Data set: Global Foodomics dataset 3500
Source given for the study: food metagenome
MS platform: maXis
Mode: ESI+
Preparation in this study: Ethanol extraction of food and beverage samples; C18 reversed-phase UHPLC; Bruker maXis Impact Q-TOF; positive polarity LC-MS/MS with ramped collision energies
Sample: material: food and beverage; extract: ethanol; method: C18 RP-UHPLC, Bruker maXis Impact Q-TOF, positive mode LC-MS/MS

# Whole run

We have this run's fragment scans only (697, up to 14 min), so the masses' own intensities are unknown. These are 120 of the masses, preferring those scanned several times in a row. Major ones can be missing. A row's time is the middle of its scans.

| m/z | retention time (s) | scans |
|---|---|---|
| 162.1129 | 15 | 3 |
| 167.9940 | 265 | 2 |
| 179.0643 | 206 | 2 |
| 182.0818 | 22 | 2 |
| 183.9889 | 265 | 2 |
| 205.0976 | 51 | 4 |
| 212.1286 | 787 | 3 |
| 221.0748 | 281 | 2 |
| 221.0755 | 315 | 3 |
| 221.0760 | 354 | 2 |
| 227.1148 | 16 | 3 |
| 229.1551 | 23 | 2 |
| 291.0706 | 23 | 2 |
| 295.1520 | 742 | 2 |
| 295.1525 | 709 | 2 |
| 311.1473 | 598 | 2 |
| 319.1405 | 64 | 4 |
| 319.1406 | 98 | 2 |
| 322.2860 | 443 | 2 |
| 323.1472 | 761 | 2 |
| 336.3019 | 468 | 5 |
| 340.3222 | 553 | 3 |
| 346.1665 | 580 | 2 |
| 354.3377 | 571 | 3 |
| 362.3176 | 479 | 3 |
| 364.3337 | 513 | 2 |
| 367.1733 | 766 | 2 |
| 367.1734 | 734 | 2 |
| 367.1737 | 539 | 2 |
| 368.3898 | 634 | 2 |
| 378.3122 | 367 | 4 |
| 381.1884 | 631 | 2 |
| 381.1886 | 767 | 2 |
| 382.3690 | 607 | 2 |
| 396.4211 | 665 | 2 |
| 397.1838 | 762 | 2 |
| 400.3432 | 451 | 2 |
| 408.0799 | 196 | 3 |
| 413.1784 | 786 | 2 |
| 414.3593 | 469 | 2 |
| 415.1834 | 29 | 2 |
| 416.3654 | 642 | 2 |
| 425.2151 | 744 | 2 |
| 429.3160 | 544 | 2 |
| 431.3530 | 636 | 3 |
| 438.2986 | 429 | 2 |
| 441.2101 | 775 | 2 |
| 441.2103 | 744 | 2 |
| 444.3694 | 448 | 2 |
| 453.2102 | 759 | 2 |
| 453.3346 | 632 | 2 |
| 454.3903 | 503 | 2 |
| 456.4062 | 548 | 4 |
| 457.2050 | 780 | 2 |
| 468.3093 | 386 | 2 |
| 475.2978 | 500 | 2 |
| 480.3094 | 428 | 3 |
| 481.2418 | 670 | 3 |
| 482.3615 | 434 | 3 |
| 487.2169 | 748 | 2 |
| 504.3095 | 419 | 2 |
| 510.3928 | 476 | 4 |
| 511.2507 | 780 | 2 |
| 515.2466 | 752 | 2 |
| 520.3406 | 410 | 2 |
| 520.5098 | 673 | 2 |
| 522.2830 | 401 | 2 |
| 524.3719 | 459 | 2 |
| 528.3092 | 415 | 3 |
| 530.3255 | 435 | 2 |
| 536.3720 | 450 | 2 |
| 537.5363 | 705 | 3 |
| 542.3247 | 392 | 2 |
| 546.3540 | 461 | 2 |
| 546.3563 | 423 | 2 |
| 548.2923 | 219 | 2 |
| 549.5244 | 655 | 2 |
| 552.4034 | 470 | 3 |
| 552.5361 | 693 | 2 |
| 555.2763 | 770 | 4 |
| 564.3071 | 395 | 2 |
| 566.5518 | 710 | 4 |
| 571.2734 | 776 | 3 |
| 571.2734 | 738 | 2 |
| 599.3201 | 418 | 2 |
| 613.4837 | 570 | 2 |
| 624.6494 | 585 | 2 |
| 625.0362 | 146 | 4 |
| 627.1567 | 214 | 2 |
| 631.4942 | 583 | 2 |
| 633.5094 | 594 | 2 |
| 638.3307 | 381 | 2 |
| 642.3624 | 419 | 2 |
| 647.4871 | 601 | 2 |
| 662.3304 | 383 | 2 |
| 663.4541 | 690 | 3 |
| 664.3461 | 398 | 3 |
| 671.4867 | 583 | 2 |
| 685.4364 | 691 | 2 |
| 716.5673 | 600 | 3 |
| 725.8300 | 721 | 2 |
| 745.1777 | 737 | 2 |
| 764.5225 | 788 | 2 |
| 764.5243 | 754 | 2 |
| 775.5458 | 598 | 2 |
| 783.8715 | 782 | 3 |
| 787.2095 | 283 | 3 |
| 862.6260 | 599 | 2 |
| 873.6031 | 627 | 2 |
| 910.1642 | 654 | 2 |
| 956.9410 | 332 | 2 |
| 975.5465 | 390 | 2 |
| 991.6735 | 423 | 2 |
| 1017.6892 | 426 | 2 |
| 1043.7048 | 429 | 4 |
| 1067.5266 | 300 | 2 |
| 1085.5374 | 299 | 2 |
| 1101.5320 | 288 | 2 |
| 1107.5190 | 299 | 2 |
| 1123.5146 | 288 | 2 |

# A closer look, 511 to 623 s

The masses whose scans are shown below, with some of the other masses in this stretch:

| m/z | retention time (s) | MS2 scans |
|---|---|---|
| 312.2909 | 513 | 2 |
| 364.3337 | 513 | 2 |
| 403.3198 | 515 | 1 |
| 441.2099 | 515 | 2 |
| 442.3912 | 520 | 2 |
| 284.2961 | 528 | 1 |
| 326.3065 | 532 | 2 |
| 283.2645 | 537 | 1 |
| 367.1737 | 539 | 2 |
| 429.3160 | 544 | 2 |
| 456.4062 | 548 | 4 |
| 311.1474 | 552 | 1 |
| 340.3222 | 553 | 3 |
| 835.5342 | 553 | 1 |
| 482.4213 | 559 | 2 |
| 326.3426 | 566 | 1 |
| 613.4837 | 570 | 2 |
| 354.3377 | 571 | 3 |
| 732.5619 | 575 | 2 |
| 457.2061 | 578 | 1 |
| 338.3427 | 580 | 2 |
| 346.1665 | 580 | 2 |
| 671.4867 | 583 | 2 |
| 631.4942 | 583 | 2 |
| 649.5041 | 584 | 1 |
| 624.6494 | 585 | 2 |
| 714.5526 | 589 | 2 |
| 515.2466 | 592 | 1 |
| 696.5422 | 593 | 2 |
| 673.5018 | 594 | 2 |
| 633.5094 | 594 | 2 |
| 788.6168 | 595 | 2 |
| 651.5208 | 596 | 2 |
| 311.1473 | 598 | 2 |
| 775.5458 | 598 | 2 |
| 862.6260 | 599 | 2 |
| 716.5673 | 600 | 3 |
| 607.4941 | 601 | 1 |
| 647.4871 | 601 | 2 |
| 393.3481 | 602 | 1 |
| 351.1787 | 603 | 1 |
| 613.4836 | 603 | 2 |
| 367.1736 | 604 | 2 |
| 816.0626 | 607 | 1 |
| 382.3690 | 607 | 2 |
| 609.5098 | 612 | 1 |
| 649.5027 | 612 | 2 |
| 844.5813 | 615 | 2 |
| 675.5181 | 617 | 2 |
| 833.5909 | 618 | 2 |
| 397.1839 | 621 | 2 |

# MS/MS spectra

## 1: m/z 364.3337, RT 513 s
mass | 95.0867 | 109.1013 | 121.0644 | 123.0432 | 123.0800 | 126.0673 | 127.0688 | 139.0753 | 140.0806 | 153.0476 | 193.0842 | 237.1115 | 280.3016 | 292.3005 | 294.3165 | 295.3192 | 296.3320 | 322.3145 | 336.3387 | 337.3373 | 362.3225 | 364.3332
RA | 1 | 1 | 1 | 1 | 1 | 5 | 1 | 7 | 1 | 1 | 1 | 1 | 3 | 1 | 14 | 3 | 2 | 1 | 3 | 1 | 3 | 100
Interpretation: Candidate ion formulas, none certain: C22H42N3O+, score 0.11. Precursor loses CO to 336.3387.

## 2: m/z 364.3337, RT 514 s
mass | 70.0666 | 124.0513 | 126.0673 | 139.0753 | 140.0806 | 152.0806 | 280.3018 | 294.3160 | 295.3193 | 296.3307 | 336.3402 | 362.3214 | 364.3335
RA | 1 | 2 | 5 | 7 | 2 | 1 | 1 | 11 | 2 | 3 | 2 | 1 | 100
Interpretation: Candidate ion formulas, none certain: C22H42N3O+, score 0.17. Precursor loses CO to 336.3402. Low-mass fragments fit 124.0513 C5H6N3O+.

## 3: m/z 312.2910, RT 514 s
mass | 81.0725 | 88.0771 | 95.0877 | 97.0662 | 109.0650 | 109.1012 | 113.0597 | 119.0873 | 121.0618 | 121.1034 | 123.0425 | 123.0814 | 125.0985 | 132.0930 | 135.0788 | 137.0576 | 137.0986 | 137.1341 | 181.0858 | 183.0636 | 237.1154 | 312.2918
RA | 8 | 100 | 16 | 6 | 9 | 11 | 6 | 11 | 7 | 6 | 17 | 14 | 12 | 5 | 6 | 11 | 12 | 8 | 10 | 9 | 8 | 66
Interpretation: The ion is C19H38NO2+. This scan alone may not settle the call.

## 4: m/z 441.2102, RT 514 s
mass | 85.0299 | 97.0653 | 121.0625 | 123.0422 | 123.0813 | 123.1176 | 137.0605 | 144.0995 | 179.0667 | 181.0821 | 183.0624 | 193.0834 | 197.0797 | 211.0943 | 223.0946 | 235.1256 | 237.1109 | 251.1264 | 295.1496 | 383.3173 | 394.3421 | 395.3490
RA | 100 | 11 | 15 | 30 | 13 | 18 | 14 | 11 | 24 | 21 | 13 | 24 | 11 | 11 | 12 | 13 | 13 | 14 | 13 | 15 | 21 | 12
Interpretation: Low-mass fragments fit 137.0605 C8H9O2+, 123.1176 C9H15+, 123.0813 C8H11O+, 97.0653 C6H9O+.

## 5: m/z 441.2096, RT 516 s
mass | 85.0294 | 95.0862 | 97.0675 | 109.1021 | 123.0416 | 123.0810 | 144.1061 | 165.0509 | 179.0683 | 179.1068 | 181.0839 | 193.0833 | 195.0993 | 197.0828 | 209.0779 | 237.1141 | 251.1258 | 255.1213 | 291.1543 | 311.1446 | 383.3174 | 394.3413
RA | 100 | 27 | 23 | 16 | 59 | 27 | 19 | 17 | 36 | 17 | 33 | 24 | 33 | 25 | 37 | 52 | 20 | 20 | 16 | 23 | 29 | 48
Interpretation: Low-mass fragments fit 123.0810 C8H11O+, 109.1021 C8H13+, 95.0862 C7H11+, 85.0294 C4H5O2+.

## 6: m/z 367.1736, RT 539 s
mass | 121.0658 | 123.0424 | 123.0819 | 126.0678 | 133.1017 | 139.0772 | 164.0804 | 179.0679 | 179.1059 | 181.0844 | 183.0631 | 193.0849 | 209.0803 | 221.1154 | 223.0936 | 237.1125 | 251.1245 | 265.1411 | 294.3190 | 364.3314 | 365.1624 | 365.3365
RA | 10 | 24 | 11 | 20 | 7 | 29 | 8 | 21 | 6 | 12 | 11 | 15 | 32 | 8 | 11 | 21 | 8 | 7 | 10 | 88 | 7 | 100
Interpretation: Ion formula probably C17H28NaO7+. This spectrum alone may not be enough to confirm it. Some main peaks are unassigned, so the spectrum may be mixed.

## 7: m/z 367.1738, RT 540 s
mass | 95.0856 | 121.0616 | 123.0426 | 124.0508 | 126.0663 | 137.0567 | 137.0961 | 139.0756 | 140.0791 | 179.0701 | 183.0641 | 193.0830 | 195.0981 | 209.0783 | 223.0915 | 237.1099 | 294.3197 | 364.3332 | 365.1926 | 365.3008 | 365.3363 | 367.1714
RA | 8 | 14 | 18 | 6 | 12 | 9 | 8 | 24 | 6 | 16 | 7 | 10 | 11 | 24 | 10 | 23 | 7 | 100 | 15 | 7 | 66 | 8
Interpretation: Ion formula probably C17H28NaO7+. This spectrum alone may not be enough to confirm it. Some main peaks are unassigned, so the spectrum may be mixed.

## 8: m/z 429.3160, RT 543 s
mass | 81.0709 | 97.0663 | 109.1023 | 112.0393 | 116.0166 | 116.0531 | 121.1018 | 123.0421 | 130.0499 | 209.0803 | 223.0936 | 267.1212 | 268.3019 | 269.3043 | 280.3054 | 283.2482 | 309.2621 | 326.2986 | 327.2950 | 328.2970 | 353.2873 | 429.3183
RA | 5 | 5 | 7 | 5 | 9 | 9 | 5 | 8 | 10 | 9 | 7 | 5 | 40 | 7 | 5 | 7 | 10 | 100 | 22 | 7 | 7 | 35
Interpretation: Fragments: 309.2621 C20H37S+, 268.3019 C18H38N+, 130.0499 C5H8NO3+, 116.0166 C4H6NOS+. C23H45N2O3S+; most likely C23H44N2O3S as [M+H]+. No structure assigned.

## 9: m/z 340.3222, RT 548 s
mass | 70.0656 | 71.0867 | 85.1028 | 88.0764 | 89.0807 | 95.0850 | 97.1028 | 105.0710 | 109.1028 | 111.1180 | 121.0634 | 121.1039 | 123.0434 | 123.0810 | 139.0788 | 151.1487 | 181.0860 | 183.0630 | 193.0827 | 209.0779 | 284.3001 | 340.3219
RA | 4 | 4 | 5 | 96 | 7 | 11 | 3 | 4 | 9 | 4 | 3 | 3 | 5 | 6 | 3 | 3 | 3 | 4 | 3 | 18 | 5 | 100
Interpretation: Ion formula probably C21H42NO2+. This scan alone may not settle the call.

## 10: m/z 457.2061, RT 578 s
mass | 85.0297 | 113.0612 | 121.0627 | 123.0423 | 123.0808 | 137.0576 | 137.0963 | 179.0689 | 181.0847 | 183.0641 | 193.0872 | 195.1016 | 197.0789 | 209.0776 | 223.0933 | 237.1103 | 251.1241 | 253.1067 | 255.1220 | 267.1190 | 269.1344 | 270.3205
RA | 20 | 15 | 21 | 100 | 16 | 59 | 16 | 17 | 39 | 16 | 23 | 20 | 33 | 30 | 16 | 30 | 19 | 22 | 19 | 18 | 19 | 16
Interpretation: Low-mass fragments fit 123.0808 C8H11O+.

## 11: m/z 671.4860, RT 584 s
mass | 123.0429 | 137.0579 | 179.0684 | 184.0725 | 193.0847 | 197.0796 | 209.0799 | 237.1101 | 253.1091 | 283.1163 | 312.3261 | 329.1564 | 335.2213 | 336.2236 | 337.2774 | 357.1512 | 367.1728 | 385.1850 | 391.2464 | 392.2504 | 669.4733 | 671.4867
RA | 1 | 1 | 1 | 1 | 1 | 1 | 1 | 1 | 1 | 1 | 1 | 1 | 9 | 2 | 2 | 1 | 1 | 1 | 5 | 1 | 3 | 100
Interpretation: Ion formula probably C39H68NaO7+. This scan alone may not settle the call.
Structure candidates for C39H68O7 [M+Na]+, most likely first:
Uvaricin, CCCCCCCCCCC(OC(C)=O)C1CCC(C2CCC(C(O)CCCCCCCCCCCCC3=CC(C)OC3=O)O2)O1 0.22
other 0.78

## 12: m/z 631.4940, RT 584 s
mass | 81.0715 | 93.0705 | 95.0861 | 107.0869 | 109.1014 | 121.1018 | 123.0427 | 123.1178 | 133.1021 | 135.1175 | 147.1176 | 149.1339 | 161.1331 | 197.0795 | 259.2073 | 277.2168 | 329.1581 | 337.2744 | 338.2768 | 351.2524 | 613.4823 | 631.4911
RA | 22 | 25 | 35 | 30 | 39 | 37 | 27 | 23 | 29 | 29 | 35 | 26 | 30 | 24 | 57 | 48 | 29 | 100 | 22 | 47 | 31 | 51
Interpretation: Low-mass fragments fit 161.1331 C12H17+, 147.1176 C11H15+, 121.1018 C9H13+, 109.1014 C8H13+, 95.0861 C7H11+.

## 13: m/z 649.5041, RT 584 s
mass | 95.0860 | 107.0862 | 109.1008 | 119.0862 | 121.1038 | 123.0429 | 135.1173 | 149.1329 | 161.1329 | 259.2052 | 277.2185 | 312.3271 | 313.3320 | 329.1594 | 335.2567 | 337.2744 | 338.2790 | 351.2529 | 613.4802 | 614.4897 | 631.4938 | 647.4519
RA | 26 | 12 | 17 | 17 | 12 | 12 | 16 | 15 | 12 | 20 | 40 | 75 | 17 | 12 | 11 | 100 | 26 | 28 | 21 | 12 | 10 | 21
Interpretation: Ion formula probably C39H69O7+. Another ion of the same compound would help confirm this.

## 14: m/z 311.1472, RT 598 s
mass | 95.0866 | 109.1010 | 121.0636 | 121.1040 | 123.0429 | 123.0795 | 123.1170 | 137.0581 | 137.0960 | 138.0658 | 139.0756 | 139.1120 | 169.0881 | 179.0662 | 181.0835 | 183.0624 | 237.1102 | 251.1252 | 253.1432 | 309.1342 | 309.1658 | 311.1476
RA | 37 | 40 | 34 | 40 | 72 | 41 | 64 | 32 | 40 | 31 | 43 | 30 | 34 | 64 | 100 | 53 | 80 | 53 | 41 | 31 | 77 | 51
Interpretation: Assigned ions: 237.1102 C11H18NaO4+, 181.0835 C8H14NaO3+. Ion formula probably C14H24NaO6+.

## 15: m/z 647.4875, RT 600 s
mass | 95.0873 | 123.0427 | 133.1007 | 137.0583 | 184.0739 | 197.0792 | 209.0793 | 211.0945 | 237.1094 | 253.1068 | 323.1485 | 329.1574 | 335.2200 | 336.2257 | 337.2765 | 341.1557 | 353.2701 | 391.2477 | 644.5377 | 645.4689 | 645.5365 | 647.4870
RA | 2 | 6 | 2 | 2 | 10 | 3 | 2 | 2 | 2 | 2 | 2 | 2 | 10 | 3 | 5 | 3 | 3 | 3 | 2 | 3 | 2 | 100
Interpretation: No annotation.

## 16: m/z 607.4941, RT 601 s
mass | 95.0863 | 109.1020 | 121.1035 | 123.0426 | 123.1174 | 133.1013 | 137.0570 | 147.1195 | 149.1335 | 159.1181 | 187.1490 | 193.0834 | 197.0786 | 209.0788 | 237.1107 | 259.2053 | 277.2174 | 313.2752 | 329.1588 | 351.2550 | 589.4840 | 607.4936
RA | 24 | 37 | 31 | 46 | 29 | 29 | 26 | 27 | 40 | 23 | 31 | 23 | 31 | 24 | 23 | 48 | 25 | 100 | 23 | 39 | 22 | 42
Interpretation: Assigned product ions: 313.2752 C19H37O3+, 149.1335 C11H17+. Ion formula probably C37H67O6+.

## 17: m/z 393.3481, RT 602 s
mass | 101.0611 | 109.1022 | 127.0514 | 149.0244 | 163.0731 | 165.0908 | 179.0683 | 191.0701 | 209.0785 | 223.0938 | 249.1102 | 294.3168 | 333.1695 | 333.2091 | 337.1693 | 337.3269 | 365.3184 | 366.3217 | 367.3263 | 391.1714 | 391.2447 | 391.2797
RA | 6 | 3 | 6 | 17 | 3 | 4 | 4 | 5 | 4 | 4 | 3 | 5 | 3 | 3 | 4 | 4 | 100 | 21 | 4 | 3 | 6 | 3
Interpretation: Candidate ion formulas, none certain: C24H45N2O2+, score 0.13. Precursor loses C2H4 to 365.3184. Low-mass fragments fit 127.0514 C5H7N2O2+.

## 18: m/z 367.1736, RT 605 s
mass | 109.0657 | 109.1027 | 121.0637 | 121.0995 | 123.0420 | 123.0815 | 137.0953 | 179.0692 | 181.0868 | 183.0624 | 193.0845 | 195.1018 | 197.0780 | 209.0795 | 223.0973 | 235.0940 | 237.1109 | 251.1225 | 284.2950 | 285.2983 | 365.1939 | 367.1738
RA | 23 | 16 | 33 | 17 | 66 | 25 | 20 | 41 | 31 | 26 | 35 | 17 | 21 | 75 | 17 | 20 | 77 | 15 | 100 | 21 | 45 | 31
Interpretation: Ion formula probably C17H28NaO7+. This spectrum alone may not be enough to confirm it.

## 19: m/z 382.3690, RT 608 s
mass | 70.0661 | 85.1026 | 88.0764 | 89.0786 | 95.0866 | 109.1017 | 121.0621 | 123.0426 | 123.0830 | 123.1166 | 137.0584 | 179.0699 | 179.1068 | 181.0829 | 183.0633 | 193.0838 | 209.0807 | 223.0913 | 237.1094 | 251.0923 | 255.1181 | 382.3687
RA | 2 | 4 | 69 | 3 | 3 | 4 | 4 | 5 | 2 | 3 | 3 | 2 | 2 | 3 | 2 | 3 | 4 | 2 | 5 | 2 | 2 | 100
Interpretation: Ion formula probably C24H48NO2+. This scan alone may not settle the call.

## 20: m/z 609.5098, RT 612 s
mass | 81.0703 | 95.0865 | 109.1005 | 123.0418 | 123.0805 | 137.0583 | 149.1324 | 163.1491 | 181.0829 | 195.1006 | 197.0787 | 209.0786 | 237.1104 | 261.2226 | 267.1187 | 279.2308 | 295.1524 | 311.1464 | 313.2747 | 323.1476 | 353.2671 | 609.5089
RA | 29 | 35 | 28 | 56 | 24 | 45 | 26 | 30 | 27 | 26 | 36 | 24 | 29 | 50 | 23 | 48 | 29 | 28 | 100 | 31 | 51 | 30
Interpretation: Assigned product ions: 313.2747 C19H37O3+, 261.2226 C18H29O+, 163.1491 C12H19+, 149.1324 C11H17+, 95.0865 C7H11+, 81.0703 C6H9+. Ion formula probably C37H69O6+.

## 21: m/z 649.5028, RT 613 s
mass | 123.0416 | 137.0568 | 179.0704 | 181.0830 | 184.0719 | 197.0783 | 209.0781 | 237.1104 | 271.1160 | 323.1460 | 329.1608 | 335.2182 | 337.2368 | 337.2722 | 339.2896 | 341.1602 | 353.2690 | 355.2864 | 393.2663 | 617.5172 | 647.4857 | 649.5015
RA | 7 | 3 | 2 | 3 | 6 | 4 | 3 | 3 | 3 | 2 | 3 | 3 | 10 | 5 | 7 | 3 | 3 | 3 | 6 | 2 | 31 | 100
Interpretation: Peaks explained: 355.2864 C21H39O4+, 339.2896 C19H40NaO3+, 337.2722 C19H38NaO3+, 337.2368 C18H34NaO4+, 271.1160 C11H20NaO6+, 237.1104 C11H18NaO4+. Ion formula probably C37H70NaO7+.

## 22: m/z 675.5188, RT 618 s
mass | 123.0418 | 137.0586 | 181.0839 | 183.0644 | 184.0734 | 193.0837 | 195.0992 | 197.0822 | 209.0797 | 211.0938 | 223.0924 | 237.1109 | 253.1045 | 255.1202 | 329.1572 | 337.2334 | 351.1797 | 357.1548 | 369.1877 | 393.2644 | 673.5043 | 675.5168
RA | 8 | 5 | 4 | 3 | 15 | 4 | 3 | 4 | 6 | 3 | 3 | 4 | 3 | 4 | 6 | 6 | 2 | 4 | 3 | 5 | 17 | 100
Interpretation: Unassigned.

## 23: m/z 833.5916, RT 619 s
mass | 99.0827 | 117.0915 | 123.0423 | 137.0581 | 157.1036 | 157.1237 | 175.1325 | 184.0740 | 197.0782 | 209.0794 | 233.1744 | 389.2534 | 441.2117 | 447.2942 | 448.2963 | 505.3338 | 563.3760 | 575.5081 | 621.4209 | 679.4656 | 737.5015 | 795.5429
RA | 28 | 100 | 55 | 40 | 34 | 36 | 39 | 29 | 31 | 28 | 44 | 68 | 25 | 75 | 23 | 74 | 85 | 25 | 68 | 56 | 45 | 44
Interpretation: Ion formula probably C48H83NO8P+. The selected precursor is its M+1 isotope peak.

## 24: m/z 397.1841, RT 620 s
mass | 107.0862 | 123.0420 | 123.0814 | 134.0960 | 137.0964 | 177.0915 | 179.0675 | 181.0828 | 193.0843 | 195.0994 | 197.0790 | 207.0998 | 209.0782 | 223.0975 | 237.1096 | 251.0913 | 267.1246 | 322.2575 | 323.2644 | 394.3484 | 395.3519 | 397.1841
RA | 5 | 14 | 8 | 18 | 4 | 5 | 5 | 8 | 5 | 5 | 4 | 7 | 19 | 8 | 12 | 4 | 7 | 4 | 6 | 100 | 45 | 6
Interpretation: The ion is C18H30NaO8+. This scan alone may not settle the call. Some main peaks are unassigned, so the spectrum may be mixed.

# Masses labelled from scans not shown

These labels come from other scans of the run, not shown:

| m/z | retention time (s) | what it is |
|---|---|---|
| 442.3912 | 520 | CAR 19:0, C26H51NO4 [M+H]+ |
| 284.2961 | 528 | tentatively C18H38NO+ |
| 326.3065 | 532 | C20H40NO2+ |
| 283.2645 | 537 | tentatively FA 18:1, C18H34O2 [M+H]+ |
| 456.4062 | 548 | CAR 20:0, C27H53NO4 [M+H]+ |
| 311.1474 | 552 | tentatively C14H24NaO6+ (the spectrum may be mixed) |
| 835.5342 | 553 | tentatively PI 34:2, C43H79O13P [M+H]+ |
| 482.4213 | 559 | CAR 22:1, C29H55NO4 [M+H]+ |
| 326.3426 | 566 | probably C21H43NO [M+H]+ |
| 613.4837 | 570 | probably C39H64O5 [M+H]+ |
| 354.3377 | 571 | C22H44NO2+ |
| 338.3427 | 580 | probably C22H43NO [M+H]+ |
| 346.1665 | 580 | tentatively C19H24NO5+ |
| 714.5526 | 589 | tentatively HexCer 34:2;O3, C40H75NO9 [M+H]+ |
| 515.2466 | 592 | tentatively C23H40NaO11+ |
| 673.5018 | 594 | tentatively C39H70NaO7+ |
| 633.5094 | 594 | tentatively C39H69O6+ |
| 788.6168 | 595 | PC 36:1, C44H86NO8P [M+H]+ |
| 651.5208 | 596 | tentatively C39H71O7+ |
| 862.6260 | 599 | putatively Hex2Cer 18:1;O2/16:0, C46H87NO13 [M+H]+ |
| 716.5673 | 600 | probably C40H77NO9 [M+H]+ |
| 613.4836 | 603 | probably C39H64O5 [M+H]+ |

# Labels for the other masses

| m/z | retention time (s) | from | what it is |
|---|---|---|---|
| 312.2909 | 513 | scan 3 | probably C19H38NO2+ |
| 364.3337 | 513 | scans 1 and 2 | unassigned |
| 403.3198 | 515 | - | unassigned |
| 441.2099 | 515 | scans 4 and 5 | unassigned |
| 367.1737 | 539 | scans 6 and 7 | tentatively C17H28NaO7+ (the spectrum may be mixed) |
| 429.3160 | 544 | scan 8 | probably C23H44N2O3S [M+H]+ |
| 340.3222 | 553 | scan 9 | tentatively C21H42NO2+ |
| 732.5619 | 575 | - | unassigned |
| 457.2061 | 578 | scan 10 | unassigned |
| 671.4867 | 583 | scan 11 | tentatively C39H68NaO7+ |
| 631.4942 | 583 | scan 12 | unassigned |
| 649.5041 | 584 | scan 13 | tentatively C39H69O7+ |
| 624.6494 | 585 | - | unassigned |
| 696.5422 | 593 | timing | probably [M+H-H2O]+ of the molecule that gives 714.5526 (tentatively HexCer 34:2;O3) |
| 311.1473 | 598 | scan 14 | tentatively C14H24NaO6+ |
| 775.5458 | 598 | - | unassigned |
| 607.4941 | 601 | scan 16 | tentatively C37H67O6+ |
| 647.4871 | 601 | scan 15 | unassigned |
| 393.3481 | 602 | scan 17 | unassigned |
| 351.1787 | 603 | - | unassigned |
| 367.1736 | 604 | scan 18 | tentatively C17H28NaO7+ |
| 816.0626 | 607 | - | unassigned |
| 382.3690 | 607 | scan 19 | tentatively C24H48NO2+ |
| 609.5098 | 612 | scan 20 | tentatively C37H69O6+ |
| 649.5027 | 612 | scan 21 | tentatively C37H70NaO7+ |
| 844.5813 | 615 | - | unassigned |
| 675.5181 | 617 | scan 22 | unassigned |
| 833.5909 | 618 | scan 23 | perhaps an isotope peak of C48H83NO8P+ |
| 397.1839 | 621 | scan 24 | probably C18H30NaO8+ (the spectrum may be mixed) |

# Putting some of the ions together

- At 589 s, 2 masses probably come from one molecule, tentatively HexCer 34:2;O3 (C40H75NO9): 714.5526 [M+H]+ and 696.5422 [M+H-H2O]+.